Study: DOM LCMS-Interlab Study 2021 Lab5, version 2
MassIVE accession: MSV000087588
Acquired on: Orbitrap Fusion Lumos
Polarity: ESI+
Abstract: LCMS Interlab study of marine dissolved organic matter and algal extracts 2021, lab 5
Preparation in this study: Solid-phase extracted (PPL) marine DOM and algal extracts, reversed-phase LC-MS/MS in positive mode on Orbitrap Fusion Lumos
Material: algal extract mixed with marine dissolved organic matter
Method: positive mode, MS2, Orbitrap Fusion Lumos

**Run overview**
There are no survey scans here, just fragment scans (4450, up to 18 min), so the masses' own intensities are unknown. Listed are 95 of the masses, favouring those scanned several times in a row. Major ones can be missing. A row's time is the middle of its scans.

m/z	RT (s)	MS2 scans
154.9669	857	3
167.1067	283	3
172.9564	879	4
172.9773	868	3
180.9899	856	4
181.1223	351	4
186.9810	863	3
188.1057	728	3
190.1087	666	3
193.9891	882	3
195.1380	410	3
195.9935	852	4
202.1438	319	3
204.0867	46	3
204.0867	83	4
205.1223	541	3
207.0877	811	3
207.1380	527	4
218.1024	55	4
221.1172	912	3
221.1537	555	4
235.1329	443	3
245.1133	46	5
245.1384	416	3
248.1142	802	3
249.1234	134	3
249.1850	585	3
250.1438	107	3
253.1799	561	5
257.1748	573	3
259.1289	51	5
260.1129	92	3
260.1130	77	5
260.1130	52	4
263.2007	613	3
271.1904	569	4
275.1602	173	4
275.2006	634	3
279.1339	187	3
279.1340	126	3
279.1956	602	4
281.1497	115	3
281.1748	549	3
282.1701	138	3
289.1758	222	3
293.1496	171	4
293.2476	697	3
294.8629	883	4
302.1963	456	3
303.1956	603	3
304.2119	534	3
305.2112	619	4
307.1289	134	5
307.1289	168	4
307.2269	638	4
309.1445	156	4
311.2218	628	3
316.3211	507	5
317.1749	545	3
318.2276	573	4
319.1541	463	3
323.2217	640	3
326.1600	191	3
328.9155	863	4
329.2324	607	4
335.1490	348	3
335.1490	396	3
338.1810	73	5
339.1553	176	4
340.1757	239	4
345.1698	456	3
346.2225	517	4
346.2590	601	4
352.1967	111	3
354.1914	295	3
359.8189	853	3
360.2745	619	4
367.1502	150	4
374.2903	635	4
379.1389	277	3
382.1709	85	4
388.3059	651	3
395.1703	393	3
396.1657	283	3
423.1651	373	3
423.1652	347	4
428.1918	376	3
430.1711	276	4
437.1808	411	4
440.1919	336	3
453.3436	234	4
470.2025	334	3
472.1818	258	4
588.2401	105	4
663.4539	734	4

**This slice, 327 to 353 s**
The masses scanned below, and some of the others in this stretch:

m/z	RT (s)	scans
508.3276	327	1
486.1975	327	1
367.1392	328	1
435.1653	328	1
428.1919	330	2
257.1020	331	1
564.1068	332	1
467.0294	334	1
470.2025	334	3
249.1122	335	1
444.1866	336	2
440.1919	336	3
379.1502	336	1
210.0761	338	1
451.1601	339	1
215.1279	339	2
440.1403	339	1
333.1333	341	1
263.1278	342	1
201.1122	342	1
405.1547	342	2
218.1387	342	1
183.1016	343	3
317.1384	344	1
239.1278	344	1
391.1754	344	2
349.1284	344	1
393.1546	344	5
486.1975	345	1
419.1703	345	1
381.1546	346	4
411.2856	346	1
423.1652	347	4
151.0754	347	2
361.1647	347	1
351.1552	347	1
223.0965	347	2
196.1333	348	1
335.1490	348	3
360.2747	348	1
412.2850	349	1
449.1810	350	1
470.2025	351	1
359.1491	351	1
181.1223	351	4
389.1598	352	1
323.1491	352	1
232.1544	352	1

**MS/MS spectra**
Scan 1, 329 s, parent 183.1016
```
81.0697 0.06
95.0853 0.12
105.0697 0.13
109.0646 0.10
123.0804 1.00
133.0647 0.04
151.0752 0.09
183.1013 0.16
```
Ion formula C10H15O3+; adduct and structure open. Confidence 1.00.
Peaks:
- 183.1013 = C10H15O3+ precursor
- 151.0752 = C9H11O2+ (loss of CH4O)
- 133.0647 = C9H9O+
- 123.0804 = C8H11O+ (loss of C2H4O2)
- 109.0646 = C7H9O+ (loss of C3H6O2)
- 105.0697 = C8H9+ (loss of C2H6O3)
- 95.0853 = C7H11+ (loss of C3H4O3)
- 81.0697 = C6H9+

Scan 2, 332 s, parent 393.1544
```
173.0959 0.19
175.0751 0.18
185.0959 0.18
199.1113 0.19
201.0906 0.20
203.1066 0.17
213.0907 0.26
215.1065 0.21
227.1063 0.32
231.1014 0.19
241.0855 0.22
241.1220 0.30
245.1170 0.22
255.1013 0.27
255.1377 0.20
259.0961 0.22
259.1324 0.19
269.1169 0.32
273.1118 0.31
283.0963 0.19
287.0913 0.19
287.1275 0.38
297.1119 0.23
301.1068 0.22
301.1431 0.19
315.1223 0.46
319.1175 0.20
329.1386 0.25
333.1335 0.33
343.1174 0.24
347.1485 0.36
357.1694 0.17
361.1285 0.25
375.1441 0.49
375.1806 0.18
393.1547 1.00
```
C20H25O8+; most likely C20H24O8 as [M+H]+. No structure assigned. Confidence 0.85.
Peaks:
- 393.1547 = C20H25O8+ precursor
- 347.1485 = C19H23O6+ (loss of CH2O2)
- 343.1174 = C19H19O6+
- 333.1335 = C18H21O6+ (loss of C2H4O2)
- 329.1386 = C19H21O5+ (loss of CH2O2 + H2O)
- 319.1175 = C17H19O6+ (loss of C3H6O2)
- 315.1223 = C18H19O5+ (loss of C2H6O3)
- 301.1431 = C18H21O4+ (loss of C2H4O4)
- 301.1068 = C17H17O5+ (loss of C3H8O3)
- 297.1119 = C18H17O4+
- 287.1275 = C17H19O4+
- 287.0913 = C16H15O5+
- 283.0963 = C17H15O4+
- 273.1118 = C16H17O4+
- 269.1169 = C17H17O3+
- 259.1324 = C16H19O3+
- 259.0961 = C15H15O4+
- 255.1377 = C17H19O2+
- 255.1013 = C16H15O3+
- 245.1170 = C15H17O3+
- 241.1220 = C16H17O2+
- 241.0855 = C15H13O3+
- 231.1014 = C14H15O3+
- 227.1063 = C15H15O2+
- 215.1065 = C14H15O2+
- 213.0907 = C14H13O2+
- 203.1066 = C13H15O2+
- 201.0906 = C13H13O2+
- 199.1113 = C14H15O+
- 185.0959 = C13H13O+
- 175.0751 = C11H11O2+
- 173.0959 = C12H13O+

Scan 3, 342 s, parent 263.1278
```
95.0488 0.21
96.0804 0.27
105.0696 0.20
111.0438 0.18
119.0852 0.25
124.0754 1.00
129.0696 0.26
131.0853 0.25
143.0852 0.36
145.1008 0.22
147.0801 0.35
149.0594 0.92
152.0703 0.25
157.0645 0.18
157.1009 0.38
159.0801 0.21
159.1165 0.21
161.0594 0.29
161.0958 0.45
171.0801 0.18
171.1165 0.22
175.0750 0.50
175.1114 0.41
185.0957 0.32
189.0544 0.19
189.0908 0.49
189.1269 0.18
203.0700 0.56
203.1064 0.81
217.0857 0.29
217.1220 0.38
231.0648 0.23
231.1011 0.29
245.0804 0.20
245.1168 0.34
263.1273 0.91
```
Ion formula C15H19O4+; adduct and structure open. Confidence 1.00.
Peaks:
- 263.1273 = C15H19O4+ precursor
- 245.1168 = C15H17O3+ (loss of H2O)
- 231.1011 = C14H15O3+ (loss of CH4O)
- 217.1220 = C14H17O2+ (loss of CH2O2)
- 217.0857 = C13H13O3+ (loss of C2H6O)
- 203.1064 = C13H15O2+ (loss of C2H4O2)
- 203.0700 = C12H11O3+ (loss of C3H8O)
- 189.1269 = C13H17O+ (loss of C2H2O3)
- 189.0908 = C12H13O2+ (loss of C3H6O2)
- 189.0544 = C11H9O3+ (loss of C4H10O)
- 185.0957 = C13H13O+ (loss of C2H6O3)
- 175.1114 = C12H15O+ (loss of C3H4O3)
- 175.0750 = C11H11O2+ (loss of C4H8O2)
- 171.1165 = C13H15+ (loss of C2H4O4)
- 171.0801 = C12H11O+ (loss of C3H8O3)
- 161.0958 = C11H13O+
- 161.0594 = C10H9O2+
- 159.1165 = C12H15+
- 159.0801 = C11H11O+
- 157.1009 = C12H13+
- 157.0645 = C11H9O+
- 149.0594 = C9H9O2+
- 147.0801 = C10H11O+
- 145.1008 = C11H13+
- 143.0852 = C11H11+
- 131.0853 = C10H11+
- 129.0696 = C10H9+
- 119.0852 = C9H11+
- 111.0438 = C6H7O2+
- 105.0696 = C8H9+
- 95.0488 = C6H7O+

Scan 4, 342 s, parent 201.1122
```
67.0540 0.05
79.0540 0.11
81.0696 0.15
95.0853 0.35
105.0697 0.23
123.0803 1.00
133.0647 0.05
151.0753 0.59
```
Ion formula C10H17O4+; adduct and structure open. Confidence 1.00.
Peaks:
- 151.0753 = C9H11O2+
- 133.0647 = C9H9O+
- 123.0803 = C8H11O+ (loss of C2H6O3)
- 105.0697 = C8H9+
- 95.0853 = C7H11+
- 81.0696 = C6H9+
- 79.0540 = C6H7+
- 67.0540 = C5H7+

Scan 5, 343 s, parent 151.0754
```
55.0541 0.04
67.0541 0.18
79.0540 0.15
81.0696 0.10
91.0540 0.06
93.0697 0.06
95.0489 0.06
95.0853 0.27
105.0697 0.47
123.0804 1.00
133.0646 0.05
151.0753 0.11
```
Ion formula C9H11O2+; adduct and structure open. Confidence 1.00.
Peaks:
- 151.0753 = C9H11O2+ precursor
- 133.0646 = C9H9O+ (loss of H2O)
- 123.0804 = C8H11O+ (loss of CO)
- 105.0697 = C8H9+ (loss of CH2O2)
- 95.0853 = C7H11+ (loss of C2O2)
- 95.0489 = C6H7O+ (loss of C3H4O)
- 93.0697 = C7H9+ (loss of C2H2O2)
- 91.0540 = C7H7+ (loss of C2H4O2)
- 81.0696 = C6H9+ (loss of C3H2O2)
- 79.0540 = C6H7+ (loss of C3H4O2)
- 67.0541 = C5H7+ (loss of C4H4O2)
- 55.0541 = C4H7+ (loss of C5H4O2)

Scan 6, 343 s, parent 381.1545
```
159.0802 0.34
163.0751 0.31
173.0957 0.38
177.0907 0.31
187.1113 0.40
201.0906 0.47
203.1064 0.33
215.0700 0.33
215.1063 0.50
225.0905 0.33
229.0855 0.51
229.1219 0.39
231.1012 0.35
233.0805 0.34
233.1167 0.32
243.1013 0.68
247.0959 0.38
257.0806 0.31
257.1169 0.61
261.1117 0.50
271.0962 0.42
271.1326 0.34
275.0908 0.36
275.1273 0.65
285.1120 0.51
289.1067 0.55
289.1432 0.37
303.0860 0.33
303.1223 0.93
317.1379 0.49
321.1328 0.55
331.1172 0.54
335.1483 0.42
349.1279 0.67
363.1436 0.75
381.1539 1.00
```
Ion formula C19H25O8+; adduct and structure open. Confidence 1.00.
Peaks:
- 381.1539 = C19H25O8+ precursor
- 363.1436 = C19H23O7+ (loss of H2O)
- 349.1279 = C18H21O7+ (loss of CH4O)
- 335.1483 = C18H23O6+ (loss of CH2O2)
- 331.1172 = C18H19O6+
- 321.1328 = C17H21O6+ (loss of C2H4O2)
- 317.1379 = C18H21O5+ (loss of CH2O2 + H2O)
- 303.1223 = C17H19O5+ (loss of C2H6O3)
- 303.0860 = C16H15O6+
- 289.1432 = C17H21O4+ (loss of C2H4O4)
- 289.1067 = C16H17O5+ (loss of C3H8O3)
- 285.1120 = C17H17O4+
- 275.1273 = C16H19O4+
- 275.0908 = C15H15O5+
- 271.1326 = C17H19O3+
- 271.0962 = C16H15O4+
- 261.1117 = C15H17O4+
- 257.1169 = C16H17O3+
- 247.0959 = C14H15O4+
- 243.1013 = C15H15O3+
- 233.1167 = C14H17O3+
- 233.0805 = C13H13O4+
- 231.1012 = C14H15O3+
- 229.1219 = C15H17O2+
- 229.0855 = C14H13O3+
- 215.1063 = C14H15O2+
- 215.0700 = C13H11O3+
- 203.1064 = C13H15O2+
- 201.0906 = C13H13O2+
- 187.1113 = C13H15O+
- 177.0907 = C11H13O2+
- 173.0957 = C12H13O+
- 163.0751 = C10H11O2+
- 159.0802 = C11H11O+

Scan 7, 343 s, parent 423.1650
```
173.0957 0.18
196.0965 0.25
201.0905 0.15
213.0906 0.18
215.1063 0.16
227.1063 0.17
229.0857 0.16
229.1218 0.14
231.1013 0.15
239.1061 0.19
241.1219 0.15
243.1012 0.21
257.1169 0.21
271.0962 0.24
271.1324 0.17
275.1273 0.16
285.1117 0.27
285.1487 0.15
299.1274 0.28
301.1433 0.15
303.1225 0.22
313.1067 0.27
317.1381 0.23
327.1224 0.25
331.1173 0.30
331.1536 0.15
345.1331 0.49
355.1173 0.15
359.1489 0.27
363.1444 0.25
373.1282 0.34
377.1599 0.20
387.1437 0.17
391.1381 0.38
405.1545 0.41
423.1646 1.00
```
C21H27O9+; most likely C21H26O9 as [M+H]+. No structure assigned. Confidence 0.85.
Peaks:
- 423.1646 = C21H27O9+ precursor
- 405.1545 = C21H25O8+ (loss of H2O)
- 391.1381 = C20H23O8+ (loss of CH4O)
- 387.1437 = C21H23O7+ (loss of 2 H2O)
- 373.1282 = C20H21O7+
- 359.1489 = C20H23O6+ (loss of CH2O2 + H2O)
- 355.1173 = C20H19O6+
- 345.1331 = C19H21O6+ (loss of C2H6O3)
- 331.1536 = C19H23O5+ (loss of C2H4O4)
- 331.1173 = C18H19O6+ (loss of C3H8O3)
- 327.1224 = C19H19O5+
- 317.1381 = C18H21O5+
- 313.1067 = C18H17O5+
- 303.1225 = C17H19O5+
- 301.1433 = C18H21O4+
- 299.1274 = C18H19O4+
- 285.1487 = C18H21O3+
- 285.1117 = C17H17O4+
- 275.1273 = C16H19O4+
- 271.1324 = C17H19O3+
- 271.0962 = C16H15O4+
- 257.1169 = C16H17O3+
- 243.1012 = C15H15O3+
- 241.1219 = C16H17O2+
- 239.1061 = C16H15O2+
- 231.1013 = C14H15O3+
- 229.1218 = C15H17O2+
- 229.0857 = C14H13O3+
- 227.1063 = C15H15O2+
- 215.1063 = C14H15O2+
- 213.0906 = C14H13O2+
- 201.0905 = C13H13O2+
- 173.0957 = C12H13O+

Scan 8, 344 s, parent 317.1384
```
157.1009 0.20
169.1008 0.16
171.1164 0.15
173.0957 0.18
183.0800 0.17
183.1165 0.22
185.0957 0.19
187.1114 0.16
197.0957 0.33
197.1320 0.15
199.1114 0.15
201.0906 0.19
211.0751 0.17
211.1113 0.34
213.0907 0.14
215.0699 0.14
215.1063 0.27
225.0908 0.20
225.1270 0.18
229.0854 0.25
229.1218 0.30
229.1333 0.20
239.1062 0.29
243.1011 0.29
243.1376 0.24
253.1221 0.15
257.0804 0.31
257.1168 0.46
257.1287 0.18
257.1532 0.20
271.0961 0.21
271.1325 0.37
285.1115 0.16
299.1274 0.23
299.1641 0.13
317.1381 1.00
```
Ion formula C18H21O5+; adduct and structure open. Confidence 1.00.
Peaks:
- 317.1381 = C18H21O5+ precursor
- 299.1274 = C18H19O4+ (loss of H2O)
- 285.1115 = C17H17O4+ (loss of CH4O)
- 271.1325 = C17H19O3+ (loss of CH2O2)
- 271.0961 = C16H15O4+ (loss of C2H6O)
- 257.1168 = C16H17O3+ (loss of C2H4O2)
- 257.0804 = C15H13O4+ (loss of C3H8O)
- 253.1221 = C17H17O2+ (loss of CH2O2 + H2O)
- 243.1376 = C16H19O2+ (loss of C2H2O3)
- 243.1011 = C15H15O3+ (loss of C3H6O2)
- 239.1062 = C16H15O2+ (loss of C2H6O3)
- 229.1218 = C15H17O2+ (loss of C3H4O3)
- 229.0854 = C14H13O3+ (loss of C4H8O2)
- 225.1270 = C16H17O+ (loss of C2H4O4)
- 225.0908 = C15H13O2+ (loss of C3H8O3)
- 215.1063 = C14H15O2+
- 215.0699 = C13H11O3+
- 213.0907 = C14H13O2+
- 211.1113 = C15H15O+
- 211.0751 = C14H11O2+
- 201.0906 = C13H13O2+
- 199.1114 = C14H15O+
- 197.1320 = C15H17+
- 197.0957 = C14H13O+
- 187.1114 = C13H15O+
- 185.0957 = C13H13O+
- 183.1165 = C14H15+
- 183.0800 = C13H11O+
- 173.0957 = C12H13O+
- 171.1164 = C13H15+
- 169.1008 = C13H13+
- 157.1009 = C12H13+

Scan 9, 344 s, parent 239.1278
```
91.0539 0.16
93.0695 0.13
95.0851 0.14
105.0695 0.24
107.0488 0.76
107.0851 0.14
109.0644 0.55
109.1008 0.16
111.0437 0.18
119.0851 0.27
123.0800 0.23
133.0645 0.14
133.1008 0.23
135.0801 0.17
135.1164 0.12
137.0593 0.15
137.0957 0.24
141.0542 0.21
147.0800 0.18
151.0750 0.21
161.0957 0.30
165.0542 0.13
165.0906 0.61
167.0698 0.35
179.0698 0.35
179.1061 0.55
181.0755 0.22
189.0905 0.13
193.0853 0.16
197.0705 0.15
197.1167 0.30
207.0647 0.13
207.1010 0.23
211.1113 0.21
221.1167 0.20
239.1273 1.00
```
Ion formula C13H19O4+; adduct and structure open. Confidence 1.00.
Peaks:
- 239.1273 = C13H19O4+ precursor
- 221.1167 = C13H17O3+ (loss of H2O)
- 207.1010 = C12H15O3+ (loss of CH4O)
- 197.1167 = C11H17O3+ (loss of C2H2O)
- 193.0853 = C11H13O3+ (loss of C2H6O)
- 189.0905 = C12H13O2+
- 179.1061 = C11H15O2+ (loss of C2H4O2)
- 179.0698 = C10H11O3+ (loss of C3H8O)
- 167.0698 = C9H11O3+ (loss of C4H8O)
- 165.0906 = C10H13O2+ (loss of C3H6O2)
- 165.0542 = C9H9O3+ (loss of C4H10O)
- 161.0957 = C11H13O+ (loss of C2H6O3)
- 151.0750 = C9H11O2+ (loss of C4H8O2)
- 147.0800 = C10H11O+ (loss of C3H8O3)
- 141.0542 = C7H9O3+ (loss of C6H10O)
- 137.0957 = C9H13O+
- 137.0593 = C8H9O2+
- 135.1164 = C10H15+
- 135.0801 = C9H11O+
- 133.1008 = C10H13+
- 133.0645 = C9H9O+
- 123.0800 = C8H11O+
- 119.0851 = C9H11+
- 111.0437 = C6H7O2+
- 109.1008 = C8H13+
- 109.0644 = C7H9O+
- 107.0851 = C8H11+
- 107.0488 = C7H7O+
- 105.0695 = C8H9+
- 95.0851 = C7H11+
- 93.0695 = C7H9+
- 91.0539 = C7H7+

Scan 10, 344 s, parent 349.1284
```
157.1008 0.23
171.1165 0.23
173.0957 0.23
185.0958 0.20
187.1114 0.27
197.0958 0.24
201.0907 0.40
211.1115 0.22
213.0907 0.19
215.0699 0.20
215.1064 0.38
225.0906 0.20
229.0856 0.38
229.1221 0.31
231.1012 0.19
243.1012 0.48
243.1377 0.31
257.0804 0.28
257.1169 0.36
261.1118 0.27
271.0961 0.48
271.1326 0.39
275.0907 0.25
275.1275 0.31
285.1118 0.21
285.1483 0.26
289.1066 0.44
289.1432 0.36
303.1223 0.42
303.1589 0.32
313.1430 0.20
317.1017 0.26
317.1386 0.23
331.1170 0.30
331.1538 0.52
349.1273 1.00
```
C18H21O7+; most likely C18H20O7 as [M+H]+. No structure assigned. Confidence 0.86.
Peaks:
- 349.1273 = C18H21O7+ precursor
- 331.1170 = C18H19O6+ (loss of H2O)
- 317.1017 = C17H17O6+ (loss of CH4O)
- 303.1223 = C17H19O5+ (loss of CH2O2)
- 289.1066 = C16H17O5+ (loss of C2H4O2)
- 285.1118 = C17H17O4+ (loss of CH2O2 + H2O)
- 275.1275 = C16H19O4+ (loss of C2H2O3)
- 275.0907 = C15H15O5+ (loss of C3H6O2)
- 271.1326 = C17H19O3+ (loss of CH2O4)
- 271.0961 = C16H15O4+ (loss of C2H6O3)
- 261.1118 = C15H17O4+ (loss of C3H4O3)
- 257.1169 = C16H17O3+ (loss of C2H4O4)
- 257.0804 = C15H13O4+ (loss of C3H8O3)
- 243.1377 = C16H19O2+
- 243.1012 = C15H15O3+
- 231.1012 = C14H15O3+
- 229.1221 = C15H17O2+
- 229.0856 = C14H13O3+
- 225.0906 = C15H13O2+
- 215.1064 = C14H15O2+
- 215.0699 = C13H11O3+
- 213.0907 = C14H13O2+
- 211.1115 = C15H15O+
- 201.0907 = C13H13O2+
- 197.0958 = C14H13O+
- 187.1114 = C13H15O+
- 185.0958 = C13H13O+
- 173.0957 = C12H13O+
- 171.1165 = C13H15+
- 157.1008 = C12H13+

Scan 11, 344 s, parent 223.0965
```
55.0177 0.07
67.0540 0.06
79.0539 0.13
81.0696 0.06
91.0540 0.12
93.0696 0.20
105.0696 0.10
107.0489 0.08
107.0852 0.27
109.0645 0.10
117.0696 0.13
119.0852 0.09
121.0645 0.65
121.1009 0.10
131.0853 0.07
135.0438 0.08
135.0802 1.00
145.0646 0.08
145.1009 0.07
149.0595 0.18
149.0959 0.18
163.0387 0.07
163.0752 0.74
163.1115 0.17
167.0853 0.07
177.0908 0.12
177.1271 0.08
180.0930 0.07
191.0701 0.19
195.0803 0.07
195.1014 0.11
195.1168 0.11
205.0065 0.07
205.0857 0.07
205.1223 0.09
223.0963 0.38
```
Ion formula C12H15O4+; adduct and structure open. Confidence 1.00.
Peaks:
- 223.0963 = C12H15O4+ precursor
- 205.0857 = C12H13O3+ (loss of H2O)
- 195.1014 = C11H15O3+ (loss of CO)
- 191.0701 = C11H11O3+ (loss of CH4O)
- 177.0908 = C11H13O2+ (loss of CH2O2)
- 163.0752 = C10H11O2+ (loss of C2H4O2)
- 163.0387 = C9H7O3+ (loss of C3H8O)
- 149.0959 = C10H13O+ (loss of C2H2O3)
- 149.0595 = C9H9O2+ (loss of C3H6O2)
- 145.1009 = C11H13+ (loss of CH2O4)
- 145.0646 = C10H9O+ (loss of C2H6O3)
- 135.0802 = C9H11O+ (loss of C3H4O3)
- 135.0438 = C8H7O2+ (loss of C4H8O2)
- 131.0853 = C10H11+ (loss of C2H4O4)
- 121.1009 = C9H13+
- 121.0645 = C8H9O+
- 119.0852 = C9H11+
- 117.0696 = C9H9+
- 109.0645 = C7H9O+
- 107.0852 = C8H11+
- 107.0489 = C7H7O+
- 105.0696 = C8H9+
- 93.0696 = C7H9+
- 91.0540 = C7H7+
- 81.0696 = C6H9+
- 79.0539 = C6H7+
- 67.0540 = C5H7+
- 55.0177 = C3H3O+

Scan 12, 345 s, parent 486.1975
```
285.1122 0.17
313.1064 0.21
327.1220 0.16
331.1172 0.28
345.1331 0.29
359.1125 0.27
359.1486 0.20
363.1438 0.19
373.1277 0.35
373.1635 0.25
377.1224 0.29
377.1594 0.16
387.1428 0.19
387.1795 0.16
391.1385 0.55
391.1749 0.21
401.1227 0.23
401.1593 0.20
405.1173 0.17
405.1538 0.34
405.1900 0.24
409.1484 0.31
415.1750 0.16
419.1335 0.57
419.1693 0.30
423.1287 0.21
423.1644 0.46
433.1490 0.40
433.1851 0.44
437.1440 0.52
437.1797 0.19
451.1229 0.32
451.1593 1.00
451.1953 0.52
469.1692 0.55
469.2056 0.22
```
C22H32NO11+; most likely C22H28O11 as [M+NH4]+. No structure assigned. Confidence 0.97.
Peaks:
- 469.1692 = C22H29O11+ (loss of NH3)
- 451.1593 = C22H27O10+ (loss of H2O + NH3)
- 437.1440 = C21H25O10+
- 433.1490 = C22H25O9+ (loss of 2 H2O + NH3)
- 423.1644 = C21H27O9+ (loss of CH5NO2)
- 423.1287 = C20H23O10+
- 419.1335 = C21H23O9+
- 409.1484 = C20H25O9+ (loss of C2H7NO2)
- 405.1538 = C21H25O8+
- 405.1173 = C20H21O9+
- 401.1227 = C21H21O8+
- 391.1749 = C21H27O7+ (loss of CH5NO4)
- 391.1385 = C20H23O8+
- 387.1428 = C21H23O7+
- 377.1594 = C20H25O7+
- 377.1224 = C19H21O8+
- 373.1635 = C21H25O6+
- 373.1277 = C20H21O7+
- 363.1438 = C19H23O7+
- 359.1486 = C20H23O6+
- 359.1125 = C19H19O7+
- 345.1331 = C19H21O6+
- 327.1220 = C19H19O5+

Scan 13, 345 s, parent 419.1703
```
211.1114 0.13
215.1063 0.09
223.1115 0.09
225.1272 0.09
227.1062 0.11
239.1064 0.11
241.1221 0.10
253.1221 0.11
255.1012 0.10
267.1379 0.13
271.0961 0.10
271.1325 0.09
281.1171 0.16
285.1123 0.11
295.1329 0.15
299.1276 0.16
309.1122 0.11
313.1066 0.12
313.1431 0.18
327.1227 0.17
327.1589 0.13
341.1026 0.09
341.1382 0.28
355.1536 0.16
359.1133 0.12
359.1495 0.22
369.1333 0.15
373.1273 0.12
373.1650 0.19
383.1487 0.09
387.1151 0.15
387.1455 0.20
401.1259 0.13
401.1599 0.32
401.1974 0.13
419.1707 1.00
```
Best ion formula, uncertain: C22H27O8+. Confidence 0.88.
Peaks:
- 419.1707 = C22H27O8+ precursor
- 383.1487 = C22H23O6+ (loss of 2 H2O)
- 373.1273 = C20H21O7+ (loss of C2H6O)
- 369.1333 = C21H21O6+
- 355.1536 = C21H23O5+ (loss of CH2O2 + H2O)
- 341.1382 = C20H21O5+ (loss of C2H6O3)
- 327.1589 = C20H23O4+ (loss of C2H4O4)
- 327.1227 = C19H19O5+ (loss of C3H8O3)
- 313.1431 = C19H21O4+
- 313.1066 = C18H17O5+
- 309.1122 = C19H17O4+
- 299.1276 = C18H19O4+
- 295.1329 = C19H19O3+
- 285.1123 = C17H17O4+
- 281.1171 = C18H17O3+
- 271.1325 = C17H19O3+
- 271.0961 = C16H15O4+
- 267.1379 = C18H19O2+
- 255.1012 = C16H15O3+
- 253.1221 = C17H17O2+
- 241.1221 = C16H17O2+
- 239.1064 = C16H15O2+
- 227.1062 = C15H15O2+
- 225.1272 = C16H17O+
- 223.1115 = C16H15O+
- 215.1063 = C14H15O2+
- 211.1114 = C15H15O+

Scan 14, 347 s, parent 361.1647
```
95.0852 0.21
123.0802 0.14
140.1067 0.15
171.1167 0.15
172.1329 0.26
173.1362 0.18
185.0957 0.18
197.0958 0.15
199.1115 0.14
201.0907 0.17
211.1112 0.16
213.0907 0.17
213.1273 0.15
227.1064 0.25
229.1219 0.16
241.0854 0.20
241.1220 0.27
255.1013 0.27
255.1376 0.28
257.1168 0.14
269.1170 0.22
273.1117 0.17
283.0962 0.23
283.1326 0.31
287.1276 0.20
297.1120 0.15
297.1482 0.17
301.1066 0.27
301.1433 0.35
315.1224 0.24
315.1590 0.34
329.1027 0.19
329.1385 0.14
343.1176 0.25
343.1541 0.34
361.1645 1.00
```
C20H25O6+; most likely C20H24O6 as [M+H]+. No structure assigned. Confidence 0.87.
Peaks:
- 361.1645 = C20H25O6+ precursor
- 343.1541 = C20H23O5+ (loss of H2O)
- 329.1385 = C19H21O5+ (loss of CH4O)
- 315.1590 = C19H23O4+ (loss of CH2O2)
- 315.1224 = C18H19O5+ (loss of C2H6O)
- 301.1433 = C18H21O4+ (loss of C2H4O2)
- 301.1066 = C17H17O5+ (loss of C3H8O)
- 297.1482 = C19H21O3+ (loss of CH2O2 + H2O)
- 297.1120 = C18H17O4+
- 287.1276 = C17H19O4+ (loss of C3H6O2)
- 283.1326 = C18H19O3+ (loss of C2H6O3)
- 283.0962 = C17H15O4+
- 273.1117 = C16H17O4+ (loss of C4H8O2)
- 269.1170 = C17H17O3+ (loss of C3H8O3)
- 257.1168 = C16H17O3+
- 255.1376 = C17H19O2+
- 255.1013 = C16H15O3+
- 241.1220 = C16H17O2+
- 241.0854 = C15H13O3+
- 229.1219 = C15H17O2+
- 227.1064 = C15H15O2+
- 213.1273 = C15H17O+
- 213.0907 = C14H13O2+
- 211.1112 = C15H15O+
- 201.0907 = C13H13O2+
- 199.1115 = C14H15O+
- 197.0958 = C14H13O+
- 185.0957 = C13H13O+
- 171.1167 = C13H15+
- 123.0802 = C8H11O+
- 95.0852 = C7H11+

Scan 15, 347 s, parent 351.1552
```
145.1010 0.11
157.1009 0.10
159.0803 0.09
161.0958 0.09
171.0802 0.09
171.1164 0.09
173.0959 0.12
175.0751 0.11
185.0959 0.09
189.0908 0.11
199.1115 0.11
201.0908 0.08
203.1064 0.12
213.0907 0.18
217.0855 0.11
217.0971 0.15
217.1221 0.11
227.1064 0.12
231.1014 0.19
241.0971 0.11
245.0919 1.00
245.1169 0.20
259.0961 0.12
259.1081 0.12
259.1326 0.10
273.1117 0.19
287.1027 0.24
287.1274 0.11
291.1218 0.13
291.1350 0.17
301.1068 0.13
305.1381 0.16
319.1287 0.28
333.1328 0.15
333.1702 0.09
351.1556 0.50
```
C17H23N2O6+; most likely C17H22N2O6 as [M+H]+. No structure assigned. Confidence 0.84.
Peaks:
- 351.1556 = C17H23N2O6+ precursor
- 319.1287 = C16H19N2O5+ (loss of CH4O)
- 291.1218 = C16H19O5+ (loss of CH4N2O)
- 287.1027 = C15H15N2O4+
- 273.1117 = C16H17O4+ (loss of CH6N2O2)
- 259.1326 = C16H19O3+ (loss of CH4N2O3)
- 259.1081 = C14H15N2O3+ (loss of C3H8O3)
- 259.0961 = C15H15O4+ (loss of C2H8N2O2)
- 245.1169 = C15H17O3+
- 245.0919 = C13H13N2O3+
- 241.0971 = C14H13N2O2+
- 231.1014 = C14H15O3+
- 227.1064 = C15H15O2+
- 217.1221 = C14H17O2+
- 217.0971 = C12H13N2O2+
- 217.0855 = C13H13O3+
- 213.0907 = C14H13O2+
- 203.1064 = C13H15O2+
- 201.0908 = C13H13O2+
- 199.1115 = C14H15O+
- 189.0908 = C12H13O2+
- 185.0959 = C13H13O+
- 175.0751 = C11H11O2+
- 173.0959 = C12H13O+
- 171.1164 = C13H15+
- 171.0802 = C12H11O+
- 161.0958 = C11H13O+
- 159.0803 = C11H11O+
- 157.1009 = C12H13+
- 145.1010 = C11H13+

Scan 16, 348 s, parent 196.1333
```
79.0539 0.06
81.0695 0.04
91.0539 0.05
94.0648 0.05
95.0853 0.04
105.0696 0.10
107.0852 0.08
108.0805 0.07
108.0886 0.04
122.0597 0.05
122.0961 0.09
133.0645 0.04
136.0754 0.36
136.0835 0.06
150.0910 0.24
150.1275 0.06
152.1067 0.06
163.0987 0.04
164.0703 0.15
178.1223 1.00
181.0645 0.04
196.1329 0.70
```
Ion formula C11H18NO2+; adduct and structure open. Confidence 1.00.
Peaks:
- 196.1329 = C11H18NO2+ precursor
- 178.1223 = C11H16NO+ (loss of H2O)
- 152.1067 = C9H14NO+ (loss of C2H4O)
- 150.1275 = C10H16N+ (loss of CH2O2)
- 150.0910 = C9H12NO+ (loss of C2H6O)
- 136.0754 = C8H10NO+ (loss of C3H8O)
- 133.0645 = C9H9O+
- 122.0961 = C8H12N+ (loss of C3H6O2)
- 122.0597 = C7H8NO+ (loss of C4H10O)
- 108.0805 = C7H10N+ (loss of C4H8O2)
- 107.0852 = C8H11+ (loss of C3H7NO2)
- 105.0696 = C8H9+ (loss of C3H9NO2)
- 95.0853 = C7H11+
- 94.0648 = C6H8N+
- 91.0539 = C7H7+
- 81.0695 = C6H9+
- 79.0539 = C6H7+

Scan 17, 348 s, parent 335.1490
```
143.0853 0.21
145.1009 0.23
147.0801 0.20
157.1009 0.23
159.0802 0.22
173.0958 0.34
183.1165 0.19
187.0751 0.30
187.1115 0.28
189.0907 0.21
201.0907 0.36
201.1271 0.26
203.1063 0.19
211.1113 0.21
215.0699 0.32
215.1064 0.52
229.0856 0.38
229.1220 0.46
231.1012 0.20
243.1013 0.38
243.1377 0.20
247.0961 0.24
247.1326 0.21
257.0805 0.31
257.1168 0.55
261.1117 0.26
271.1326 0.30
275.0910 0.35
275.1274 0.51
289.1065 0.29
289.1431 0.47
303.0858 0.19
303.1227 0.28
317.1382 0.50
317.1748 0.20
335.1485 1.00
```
Ion formula C18H23O6+; adduct and structure open. Confidence 1.00.
Peaks:
- 335.1485 = C18H23O6+ precursor
- 317.1382 = C18H21O5+ (loss of H2O)
- 303.1227 = C17H19O5+ (loss of CH4O)
- 289.1431 = C17H21O4+ (loss of CH2O2)
- 289.1065 = C16H17O5+ (loss of C2H6O)
- 275.1274 = C16H19O4+ (loss of C2H4O2)
- 275.0910 = C15H15O5+ (loss of C3H8O)
- 271.1326 = C17H19O3+ (loss of CH2O2 + H2O)
- 261.1117 = C15H17O4+ (loss of C3H6O2)
- 257.1168 = C16H17O3+ (loss of C2H6O3)
- 257.0805 = C15H13O4+
- 247.1326 = C15H19O3+ (loss of C3H4O3)
- 247.0961 = C14H15O4+ (loss of C4H8O2)
- 243.1377 = C16H19O2+ (loss of C2H4O4)
- 243.1013 = C15H15O3+ (loss of C3H8O3)
- 231.1012 = C14H15O3+
- 229.1220 = C15H17O2+
- 229.0856 = C14H13O3+
- 215.1064 = C14H15O2+
- 215.0699 = C13H11O3+
- 211.1113 = C15H15O+
- 203.1063 = C13H15O2+
- 201.1271 = C14H17O+
- 201.0907 = C13H13O2+
- 189.0907 = C12H13O2+
- 187.1115 = C13H15O+
- 187.0751 = C12H11O2+
- 183.1165 = C14H15+
- 173.0958 = C12H13O+
- 159.0802 = C11H11O+
- 157.1009 = C12H13+
- 147.0801 = C10H11O+
- 145.1009 = C11H13+
- 143.0853 = C11H11+

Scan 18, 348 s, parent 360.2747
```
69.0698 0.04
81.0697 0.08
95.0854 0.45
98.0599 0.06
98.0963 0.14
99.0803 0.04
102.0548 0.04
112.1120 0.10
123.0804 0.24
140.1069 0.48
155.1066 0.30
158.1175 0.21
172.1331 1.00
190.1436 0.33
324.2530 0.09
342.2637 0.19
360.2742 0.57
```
C19H38NO5+; most likely C19H37NO5 as [M+H]+. No structure assigned. Confidence 0.96.
Peaks:
- 360.2742 = C19H38NO5+ precursor
- 342.2637 = C19H36NO4+ (loss of H2O)
- 324.2530 = C19H34NO3+ (loss of 2 H2O)
- 190.1436 = C9H20NO3+
- 172.1331 = C9H18NO2+
- 158.1175 = C8H16NO2+
- 155.1066 = C9H15O2+
- 140.1069 = C8H14NO+
- 123.0804 = C8H11O+
- 112.1120 = C7H14N+
- 102.0548 = C4H8NO2+
- 99.0803 = C6H11O+
- 98.0963 = C6H12N+
- 98.0599 = C5H8NO+
- 95.0854 = C7H11+
- 81.0697 = C6H9+
- 69.0698 = C5H9+

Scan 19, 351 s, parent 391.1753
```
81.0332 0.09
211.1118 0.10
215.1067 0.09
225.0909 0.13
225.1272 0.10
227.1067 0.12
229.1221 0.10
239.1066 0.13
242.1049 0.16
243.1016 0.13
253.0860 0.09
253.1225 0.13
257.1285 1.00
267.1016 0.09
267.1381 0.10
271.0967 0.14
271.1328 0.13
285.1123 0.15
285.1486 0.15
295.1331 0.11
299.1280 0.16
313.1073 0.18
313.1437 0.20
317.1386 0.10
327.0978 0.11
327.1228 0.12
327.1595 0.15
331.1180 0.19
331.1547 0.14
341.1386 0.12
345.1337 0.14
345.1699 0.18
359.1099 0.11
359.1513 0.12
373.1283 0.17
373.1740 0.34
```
Mass differences fit CH2O2 to 345.1699, C2H6O to 345.1337, CH2O2 + H2O to 327.1595, C6H12O6 to 211.1118. By mass alone: 81.0332 C5H5O+.

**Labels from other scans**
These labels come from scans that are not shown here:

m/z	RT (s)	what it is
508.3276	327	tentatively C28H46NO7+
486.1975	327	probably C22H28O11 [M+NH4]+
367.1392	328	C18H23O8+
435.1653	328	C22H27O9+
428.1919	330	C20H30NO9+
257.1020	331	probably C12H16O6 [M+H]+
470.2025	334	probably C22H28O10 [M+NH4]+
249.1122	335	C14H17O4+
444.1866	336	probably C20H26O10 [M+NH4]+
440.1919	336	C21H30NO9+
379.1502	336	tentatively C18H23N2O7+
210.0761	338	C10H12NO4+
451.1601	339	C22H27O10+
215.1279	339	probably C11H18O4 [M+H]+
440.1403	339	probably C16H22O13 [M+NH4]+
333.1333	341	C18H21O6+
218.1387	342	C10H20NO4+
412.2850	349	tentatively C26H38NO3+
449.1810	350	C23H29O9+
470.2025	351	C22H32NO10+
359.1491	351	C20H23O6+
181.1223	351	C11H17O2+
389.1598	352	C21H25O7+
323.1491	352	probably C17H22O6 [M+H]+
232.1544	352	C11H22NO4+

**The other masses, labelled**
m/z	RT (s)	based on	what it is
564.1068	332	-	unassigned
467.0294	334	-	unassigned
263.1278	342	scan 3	C15H19O4+
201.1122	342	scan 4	C10H17O4+
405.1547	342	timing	probably [M+H-H2O]+ of the molecule that gives 423.1652 (C21H26O9)
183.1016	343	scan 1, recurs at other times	C10H15O3+ (perhaps background, or a peak's tail)
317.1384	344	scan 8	C18H21O5+
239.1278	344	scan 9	C13H19O4+
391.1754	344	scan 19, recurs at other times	unassigned (perhaps background, or a peak's tail)
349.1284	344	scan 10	probably C18H20O7 [M+H]+
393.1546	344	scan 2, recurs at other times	probably C20H24O8 [M+H]+ (perhaps background, or a peak's tail)
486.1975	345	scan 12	probably C22H28O11 [M+NH4]+
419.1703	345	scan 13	tentatively C22H27O8+
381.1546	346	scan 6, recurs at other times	C19H25O8+ (perhaps background, or a peak's tail)
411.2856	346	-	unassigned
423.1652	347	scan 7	probably C21H26O9 [M+H]+
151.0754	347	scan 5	C9H11O2+
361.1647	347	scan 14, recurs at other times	probably C20H24O6 [M+H]+ (perhaps background, or a peak's tail)
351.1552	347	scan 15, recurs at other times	probably C17H22N2O6 [M+H]+ (perhaps background, or a peak's tail)
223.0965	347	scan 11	C12H15O4+
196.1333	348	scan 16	C11H18NO2+
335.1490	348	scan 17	C18H23O6+
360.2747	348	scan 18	probably C19H37NO5 [M+H]+

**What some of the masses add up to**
- At 347 s, 2 masses probably come from one molecule, C21H26O9: 423.1652 [M+H]+ and 405.1547 [M+H-H2O]+.